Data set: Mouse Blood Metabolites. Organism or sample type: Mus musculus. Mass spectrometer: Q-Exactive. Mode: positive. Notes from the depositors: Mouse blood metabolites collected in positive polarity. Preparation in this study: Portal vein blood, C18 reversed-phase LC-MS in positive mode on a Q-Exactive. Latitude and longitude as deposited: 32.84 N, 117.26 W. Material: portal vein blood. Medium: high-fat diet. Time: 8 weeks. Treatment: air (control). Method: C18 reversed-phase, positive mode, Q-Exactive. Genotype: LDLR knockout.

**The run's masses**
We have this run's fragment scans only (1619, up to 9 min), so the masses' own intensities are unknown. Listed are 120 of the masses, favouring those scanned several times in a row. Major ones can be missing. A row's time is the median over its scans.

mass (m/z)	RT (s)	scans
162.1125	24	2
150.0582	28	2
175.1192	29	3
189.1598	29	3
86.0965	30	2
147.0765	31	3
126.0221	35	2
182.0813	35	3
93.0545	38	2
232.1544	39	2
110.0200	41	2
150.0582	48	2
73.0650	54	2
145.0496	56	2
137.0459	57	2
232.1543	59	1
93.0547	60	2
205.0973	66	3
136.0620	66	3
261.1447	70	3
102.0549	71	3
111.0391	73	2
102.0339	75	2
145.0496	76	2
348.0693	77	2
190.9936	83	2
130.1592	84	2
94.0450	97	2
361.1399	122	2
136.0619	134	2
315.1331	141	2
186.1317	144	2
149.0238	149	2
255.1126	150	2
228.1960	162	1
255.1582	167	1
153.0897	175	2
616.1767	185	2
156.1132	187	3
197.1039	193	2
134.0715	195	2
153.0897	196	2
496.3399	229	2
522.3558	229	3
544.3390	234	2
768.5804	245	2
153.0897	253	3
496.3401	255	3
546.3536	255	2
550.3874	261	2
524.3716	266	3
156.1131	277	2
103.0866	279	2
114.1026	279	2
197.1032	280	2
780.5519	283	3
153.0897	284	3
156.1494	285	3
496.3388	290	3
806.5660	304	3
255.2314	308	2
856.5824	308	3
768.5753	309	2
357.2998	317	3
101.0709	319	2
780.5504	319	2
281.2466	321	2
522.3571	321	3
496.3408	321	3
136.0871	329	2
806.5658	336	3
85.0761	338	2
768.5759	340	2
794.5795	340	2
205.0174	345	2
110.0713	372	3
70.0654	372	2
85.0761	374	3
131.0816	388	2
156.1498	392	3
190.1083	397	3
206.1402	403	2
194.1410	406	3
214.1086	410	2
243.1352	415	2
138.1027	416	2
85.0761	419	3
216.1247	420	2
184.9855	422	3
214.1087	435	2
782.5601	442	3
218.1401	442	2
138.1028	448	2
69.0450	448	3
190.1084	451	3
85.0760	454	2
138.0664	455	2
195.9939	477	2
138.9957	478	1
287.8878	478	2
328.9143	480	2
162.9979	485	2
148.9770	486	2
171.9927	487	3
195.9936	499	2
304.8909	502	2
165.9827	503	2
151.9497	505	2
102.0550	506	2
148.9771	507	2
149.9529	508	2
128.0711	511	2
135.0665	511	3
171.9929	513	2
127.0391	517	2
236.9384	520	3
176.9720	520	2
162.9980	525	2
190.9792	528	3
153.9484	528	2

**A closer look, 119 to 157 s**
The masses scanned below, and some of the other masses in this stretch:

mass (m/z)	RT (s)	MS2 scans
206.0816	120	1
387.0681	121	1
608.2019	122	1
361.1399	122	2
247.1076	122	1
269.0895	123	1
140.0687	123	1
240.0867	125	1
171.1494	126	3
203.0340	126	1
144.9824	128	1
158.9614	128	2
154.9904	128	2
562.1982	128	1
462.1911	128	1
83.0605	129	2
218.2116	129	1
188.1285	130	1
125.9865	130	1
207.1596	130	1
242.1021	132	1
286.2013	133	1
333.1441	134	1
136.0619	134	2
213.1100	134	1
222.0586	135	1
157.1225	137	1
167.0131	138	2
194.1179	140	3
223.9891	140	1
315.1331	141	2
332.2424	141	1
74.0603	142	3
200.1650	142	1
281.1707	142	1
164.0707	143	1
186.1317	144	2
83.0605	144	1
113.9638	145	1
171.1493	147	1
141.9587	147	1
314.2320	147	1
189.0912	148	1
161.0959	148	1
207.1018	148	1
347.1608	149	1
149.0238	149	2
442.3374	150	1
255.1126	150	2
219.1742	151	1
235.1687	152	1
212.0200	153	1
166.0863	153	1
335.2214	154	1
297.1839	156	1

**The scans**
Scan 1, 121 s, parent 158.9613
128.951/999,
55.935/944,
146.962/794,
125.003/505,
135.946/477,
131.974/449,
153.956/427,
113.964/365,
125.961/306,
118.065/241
Reads as salt cluster ion. Confidence 0.80.

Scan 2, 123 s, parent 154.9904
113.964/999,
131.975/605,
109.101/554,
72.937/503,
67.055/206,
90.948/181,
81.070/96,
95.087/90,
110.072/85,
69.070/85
Reads as inorganic or metal-containing ion. Confidence 0.80.

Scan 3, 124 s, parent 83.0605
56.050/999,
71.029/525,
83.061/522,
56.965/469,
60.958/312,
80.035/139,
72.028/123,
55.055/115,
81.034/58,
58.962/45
The ion is C4H7N2+. This scan alone may not settle the call.

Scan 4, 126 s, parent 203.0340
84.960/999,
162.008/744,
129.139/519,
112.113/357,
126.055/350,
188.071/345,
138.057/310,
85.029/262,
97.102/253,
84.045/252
Small ions: 85.029 C4H5O2+, 84.045 C4H6NO+.

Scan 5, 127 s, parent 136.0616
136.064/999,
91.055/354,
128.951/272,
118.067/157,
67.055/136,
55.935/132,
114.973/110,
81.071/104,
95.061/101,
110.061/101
Ion formula probably C5H6N5+.

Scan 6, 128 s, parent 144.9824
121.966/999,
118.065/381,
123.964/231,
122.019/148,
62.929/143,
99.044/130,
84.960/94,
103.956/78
Reads as inorganic or metal-containing ion. Confidence 0.80.

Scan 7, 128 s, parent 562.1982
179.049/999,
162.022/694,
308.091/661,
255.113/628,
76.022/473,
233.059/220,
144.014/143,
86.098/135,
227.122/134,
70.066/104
Small ions: 86.098 C5H12N+, 70.066 C4H8N+.

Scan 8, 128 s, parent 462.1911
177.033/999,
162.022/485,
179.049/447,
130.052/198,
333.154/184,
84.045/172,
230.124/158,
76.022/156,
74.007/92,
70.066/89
C19H32N3O8S+; most likely C19H31N3O8S as [M+H]+. No structure assigned. Confidence 0.87. Likely class: Carboxylic acids and derivatives.
Peak assignments: 70.066: C4H8N+; 74.007: C2H4NS+; 76.022: C2H6NS+; 84.045: C4H6NO+; 130.052: C8H6N2+•; 162.022: C5H8NO3S+; 333.154: C15H25O8+

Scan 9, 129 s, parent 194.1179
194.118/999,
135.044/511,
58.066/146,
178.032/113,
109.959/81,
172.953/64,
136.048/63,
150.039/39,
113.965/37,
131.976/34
C11H16NO2+; most likely C11H15NO2 as [M+H]+. No structure assigned. Confidence 0.85.
Peak assignments: 58.066: C3H8N+; 135.044: C8H7O2+ (loss of C3H9N); 194.118: precursor

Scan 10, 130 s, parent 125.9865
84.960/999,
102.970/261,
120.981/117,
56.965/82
Reads as calcium adduct ion (CaC3H4NO2+). Confidence 0.65.

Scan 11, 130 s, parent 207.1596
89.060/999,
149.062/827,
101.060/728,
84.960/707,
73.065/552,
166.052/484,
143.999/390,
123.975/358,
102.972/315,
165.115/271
Small ions: 89.060 C4H9O2+.

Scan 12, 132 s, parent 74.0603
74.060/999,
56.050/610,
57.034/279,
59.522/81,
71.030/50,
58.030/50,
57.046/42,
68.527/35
C3H8NO+; most likely C3H7NO as [M+H]+. No structure assigned. Confidence 0.99.
Structure candidates for C3H7NO [M+H]+, most likely first: Aminoacetone, CC(=O)CN, p=0.39; Propanamide, CCC(N)=O, p=0.04; 3-Aminopropanal, NCCC=O, p=0.03; other, p=0.54
Peak assignments: 56.050: C3H6N+ (loss of H2O); 57.034: C3H5O+ (loss of NH3); 58.030: C2H4NO+ (loss of CH4); 74.060: precursor

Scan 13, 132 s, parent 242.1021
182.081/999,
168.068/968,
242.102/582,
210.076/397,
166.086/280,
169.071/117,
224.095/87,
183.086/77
Mass differences fit CH4O to 210.076, C2H4O2 to 182.081.

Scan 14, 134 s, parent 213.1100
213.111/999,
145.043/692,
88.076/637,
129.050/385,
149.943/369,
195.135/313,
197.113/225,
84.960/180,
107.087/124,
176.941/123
Small ions: 88.076 C4H10NO+.

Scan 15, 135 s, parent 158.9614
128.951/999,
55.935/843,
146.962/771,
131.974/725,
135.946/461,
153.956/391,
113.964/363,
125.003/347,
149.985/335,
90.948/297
Reads as salt cluster ion. Confidence 0.80.

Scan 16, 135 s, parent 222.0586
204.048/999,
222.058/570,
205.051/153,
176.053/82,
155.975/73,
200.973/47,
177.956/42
C11H12NO2S+; most likely C11H11NO2S as [M+H]+. No structure assigned. Confidence 0.89.
Peak assignments: 176.053: C10H10NS+ (loss of CH2O2); 204.048: C11H10NOS+ (loss of H2O); 222.058: precursor

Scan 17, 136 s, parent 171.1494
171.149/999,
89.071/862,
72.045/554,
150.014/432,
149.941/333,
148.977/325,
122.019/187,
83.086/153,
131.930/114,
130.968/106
Tentatively 3-Cyclohexyl-1,1-dimethylurea, CN(C)C(=O)NC1CCCCC1 (C9H18N2O, [M+H]+). Confidence 0.52.
Structure candidates for C9H18N2O [M+H]+, most likely first: 3-Cyclohexyl-1,1-dimethylurea, CN(C)C(=O)NC1CCCCC1, p=0.52; other, p=0.48
Peak assignments: 72.045: C3H6NO+ (loss of C6H13N); 83.086: C6H11+ (loss of C3H8N2O); 89.071: C3H9N2O+ (loss of C6H10); 171.149: precursor

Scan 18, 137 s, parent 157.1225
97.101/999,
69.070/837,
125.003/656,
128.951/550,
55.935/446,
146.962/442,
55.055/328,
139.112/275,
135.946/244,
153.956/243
C9H17O2+; most likely C9H16O2 as [M+H]+. No structure assigned. Some main peaks are unassigned, so the spectrum may be mixed.

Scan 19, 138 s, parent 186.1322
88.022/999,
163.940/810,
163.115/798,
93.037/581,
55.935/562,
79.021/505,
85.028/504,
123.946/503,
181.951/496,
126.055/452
Ion formula probably C10H20NS+. Some main peaks are unassigned, so the spectrum may be mixed.

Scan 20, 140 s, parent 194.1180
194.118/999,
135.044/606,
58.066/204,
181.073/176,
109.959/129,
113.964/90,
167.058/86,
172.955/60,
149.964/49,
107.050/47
C11H16NO2+; most likely C11H15NO2 as [M+H]+. No structure assigned. Confidence 0.87.
Peak assignments: 58.066: C3H8N+; 135.044: C8H7O2+ (loss of C3H9N); 194.118: precursor

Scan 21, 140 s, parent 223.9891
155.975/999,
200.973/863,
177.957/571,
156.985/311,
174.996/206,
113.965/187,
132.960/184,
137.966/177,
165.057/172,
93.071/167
Reads as inorganic or metal-containing ion. Confidence 0.80.

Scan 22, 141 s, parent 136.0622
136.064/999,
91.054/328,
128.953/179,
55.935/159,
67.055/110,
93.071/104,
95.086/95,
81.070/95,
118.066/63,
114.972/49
Ion formula probably C5H6N5+. This scan alone may not settle the call.

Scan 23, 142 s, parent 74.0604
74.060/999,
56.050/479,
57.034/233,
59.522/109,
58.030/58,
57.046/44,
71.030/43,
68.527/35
C3H8NO+; most likely C3H7NO as [M+H]+. No structure assigned. Confidence 0.94.
Structure candidates for C3H7NO [M+H]+, most likely first: Aminoacetone, CC(=O)CN, p=0.42; Acetone oxime, CC(C)=NO, p=0.06; N-Methylacetamide, CNC(C)=O, p=0.03; 3-Aminopropanal, NCCC=O, p=0.03; other, p=0.46
Peak assignments: 56.050: C3H6N+ (loss of H2O); 57.034: C3H5O+ (loss of NH3); 58.030: C2H4NO+ (loss of CH4); 74.060: precursor

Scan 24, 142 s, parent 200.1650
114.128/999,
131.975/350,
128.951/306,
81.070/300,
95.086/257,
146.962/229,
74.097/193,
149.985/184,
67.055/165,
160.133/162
Ion formula probably C11H22NO2+. Confidence 0.88.
Peak assignments: 67.055: C5H7+; 81.070: C6H9+; 95.086: C7H11+; 160.133: C8H18NO2+ (loss of C3H4)

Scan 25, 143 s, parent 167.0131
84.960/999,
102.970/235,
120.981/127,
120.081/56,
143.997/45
Reads as inorganic or metal-containing ion. Confidence 0.80.

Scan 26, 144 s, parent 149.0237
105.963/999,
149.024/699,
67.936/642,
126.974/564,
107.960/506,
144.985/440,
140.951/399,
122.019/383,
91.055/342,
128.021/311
Reads as inorganic or metal-containing ion. Confidence 0.80.

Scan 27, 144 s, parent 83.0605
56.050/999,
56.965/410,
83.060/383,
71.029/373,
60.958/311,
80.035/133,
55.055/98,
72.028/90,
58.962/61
The ion is C4H7N2+. This scan alone may not settle the call.

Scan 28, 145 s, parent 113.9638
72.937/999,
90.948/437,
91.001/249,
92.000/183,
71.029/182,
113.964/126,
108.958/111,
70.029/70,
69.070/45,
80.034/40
Reads as iron adduct ion (FeC2H4NO+). Confidence 0.97.

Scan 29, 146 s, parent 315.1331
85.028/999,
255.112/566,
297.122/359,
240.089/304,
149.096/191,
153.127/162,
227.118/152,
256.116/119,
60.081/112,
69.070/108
[M+H]+ of C17H18N2O4; a weak lead is C=CC1=C(C)C(=O)NC1=Cc1[nH]c(C=O)c(CCC(=O)O)c1C or something close to it. This scan alone may not settle the call. Confidence 0.50.
Peak assignments: 60.081: C3H10N+; 69.070: C5H9+; 85.028: C4H5O2+; 149.096: C10H13O+; 227.118: C14H15N2O+ (loss of C3H4O3); 240.089: C14H12N2O2+•; 255.112: C15H15N2O2+ (loss of C2H4O2); 297.122: C17H17N2O3+ (loss of H2O)

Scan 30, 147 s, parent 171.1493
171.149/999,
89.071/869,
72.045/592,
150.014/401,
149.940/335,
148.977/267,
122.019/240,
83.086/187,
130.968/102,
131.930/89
Tentatively 3-Cyclohexyl-1,1-dimethylurea, CN(C)C(=O)NC1CCCCC1 (C9H18N2O, [M+H]+). Confidence 0.61.
Structure candidates for C9H18N2O [M+H]+, most likely first: 3-Cyclohexyl-1,1-dimethylurea, CN(C)C(=O)NC1CCCCC1, p=0.61; other, p=0.39
Peak assignments: 72.045: C3H6NO+ (loss of C6H13N); 83.086: C6H11+ (loss of C3H8N2O); 89.071: C3H9N2O+ (loss of C6H10); 171.149: precursor

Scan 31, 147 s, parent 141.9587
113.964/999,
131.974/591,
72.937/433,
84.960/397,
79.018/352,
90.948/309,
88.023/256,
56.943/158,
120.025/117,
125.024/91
Reads as iron adduct ion (FeC3H4NO2+). Confidence 0.97.

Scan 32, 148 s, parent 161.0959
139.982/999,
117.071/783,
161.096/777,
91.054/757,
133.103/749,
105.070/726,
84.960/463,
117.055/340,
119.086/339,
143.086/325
The ion is C11H13O+.

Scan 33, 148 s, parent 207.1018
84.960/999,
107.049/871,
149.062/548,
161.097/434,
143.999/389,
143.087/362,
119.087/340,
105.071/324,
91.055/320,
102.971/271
The ion is C12H15O3+. Another ion of the same compound would help confirm this.

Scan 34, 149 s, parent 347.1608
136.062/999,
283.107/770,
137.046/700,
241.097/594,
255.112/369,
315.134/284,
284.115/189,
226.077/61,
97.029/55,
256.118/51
Ion formula probably C18H23N2O5+. Confidence 0.67.
Peak assignments: 97.029: C5H5O2+; 136.062: C7H8N2O+•; 137.046: C7H7NO2+•; 241.097: C14H13N2O2+; 255.112: C15H15N2O2+ (loss of C3H8O3); 283.107: C16H15N2O3+; 284.115: C16H16N2O3+•; 315.134: C17H19N2O4+ (loss of CH4O)

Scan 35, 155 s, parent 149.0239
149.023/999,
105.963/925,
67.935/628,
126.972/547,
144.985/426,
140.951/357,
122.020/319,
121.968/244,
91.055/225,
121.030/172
Reads as inorganic or metal-containing ion. Confidence 0.80.

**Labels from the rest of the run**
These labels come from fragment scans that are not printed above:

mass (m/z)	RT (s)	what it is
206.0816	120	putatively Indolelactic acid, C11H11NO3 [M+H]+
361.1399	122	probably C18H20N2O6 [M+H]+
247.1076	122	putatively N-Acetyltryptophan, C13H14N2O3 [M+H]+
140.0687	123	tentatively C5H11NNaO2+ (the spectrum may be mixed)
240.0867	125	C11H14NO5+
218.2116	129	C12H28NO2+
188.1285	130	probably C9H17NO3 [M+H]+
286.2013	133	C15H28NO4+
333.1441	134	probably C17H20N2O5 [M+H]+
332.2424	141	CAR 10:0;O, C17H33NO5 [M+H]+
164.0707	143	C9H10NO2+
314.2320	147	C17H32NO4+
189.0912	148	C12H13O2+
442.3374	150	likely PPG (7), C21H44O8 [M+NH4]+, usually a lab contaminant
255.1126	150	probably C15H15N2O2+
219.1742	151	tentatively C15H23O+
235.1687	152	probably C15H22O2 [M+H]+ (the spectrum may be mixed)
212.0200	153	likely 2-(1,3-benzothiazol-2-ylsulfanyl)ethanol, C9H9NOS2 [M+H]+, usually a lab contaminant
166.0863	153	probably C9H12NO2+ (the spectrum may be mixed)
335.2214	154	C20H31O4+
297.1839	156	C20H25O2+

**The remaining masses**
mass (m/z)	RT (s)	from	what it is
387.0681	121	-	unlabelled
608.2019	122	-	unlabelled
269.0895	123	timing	probably [M+Na]+ of the molecule that gives 247.1076 (putatively N-Acetyltryptophan)
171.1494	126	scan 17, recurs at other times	tentatively 3-Cyclohexyl-1,1-dimethylurea, C9H18N2O [M+H]+ (perhaps background, or a peak's tail)
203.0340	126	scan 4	unlabelled
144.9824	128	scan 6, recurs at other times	probably an inorganic or metal-containing ion (perhaps background, or a peak's tail)
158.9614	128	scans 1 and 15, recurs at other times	probably a salt cluster ion (perhaps background, or a peak's tail)
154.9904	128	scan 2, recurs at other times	probably an inorganic or metal-containing ion (perhaps background, or a peak's tail)
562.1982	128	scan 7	unlabelled
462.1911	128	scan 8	probably C19H31N3O8S [M+H]+
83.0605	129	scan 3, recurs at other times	probably C4H7N2+ (perhaps background, or a peak's tail)
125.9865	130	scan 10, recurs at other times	probably a calcium adduct ion (perhaps background, or a peak's tail)
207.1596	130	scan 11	unlabelled
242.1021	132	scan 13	unlabelled
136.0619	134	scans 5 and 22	tentatively C5H6N5+
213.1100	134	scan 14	unlabelled
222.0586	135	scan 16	probably C11H11NO2S [M+H]+
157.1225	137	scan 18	probably C9H16O2 [M+H]+ (the spectrum may be mixed)
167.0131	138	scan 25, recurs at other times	probably an inorganic or metal-containing ion (perhaps background, or a peak's tail)
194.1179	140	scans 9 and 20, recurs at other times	probably C11H15NO2 [M+H]+ (perhaps background, or a peak's tail)
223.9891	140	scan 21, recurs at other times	probably an inorganic or metal-containing ion (perhaps background, or a peak's tail)
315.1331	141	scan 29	tentatively C=CC1=C(C)C(=O)NC1=Cc1[nH]c(C=O)c(CCC(=O)O)c1C or an isomer, C17H18N2O4 [M+H]+
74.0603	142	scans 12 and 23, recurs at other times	probably C3H7NO [M+H]+ (perhaps background, or a peak's tail)
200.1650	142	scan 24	tentatively C11H22NO2+
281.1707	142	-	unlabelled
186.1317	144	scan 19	tentatively C10H20NS+ (the spectrum may be mixed)
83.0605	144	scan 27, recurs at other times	probably C4H7N2+ (perhaps background, or a peak's tail)
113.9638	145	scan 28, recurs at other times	probably an iron adduct ion (perhaps background, or a peak's tail)
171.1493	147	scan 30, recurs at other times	tentatively 3-Cyclohexyl-1,1-dimethylurea, C9H18N2O [M+H]+ (perhaps background, or a peak's tail)
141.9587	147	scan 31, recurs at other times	probably an iron adduct ion (perhaps background, or a peak's tail)
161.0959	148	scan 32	probably C11H13O+
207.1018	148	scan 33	probably C12H15O3+
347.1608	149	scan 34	tentatively C18H23N2O5+
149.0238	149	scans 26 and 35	probably an inorganic or metal-containing ion

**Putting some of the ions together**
- At 122 s, 2 masses probably come from one molecule, putatively N-Acetyltryptophan (C13H14N2O3): 247.1076 [M+H]+ and 269.0895 [M+Na]+.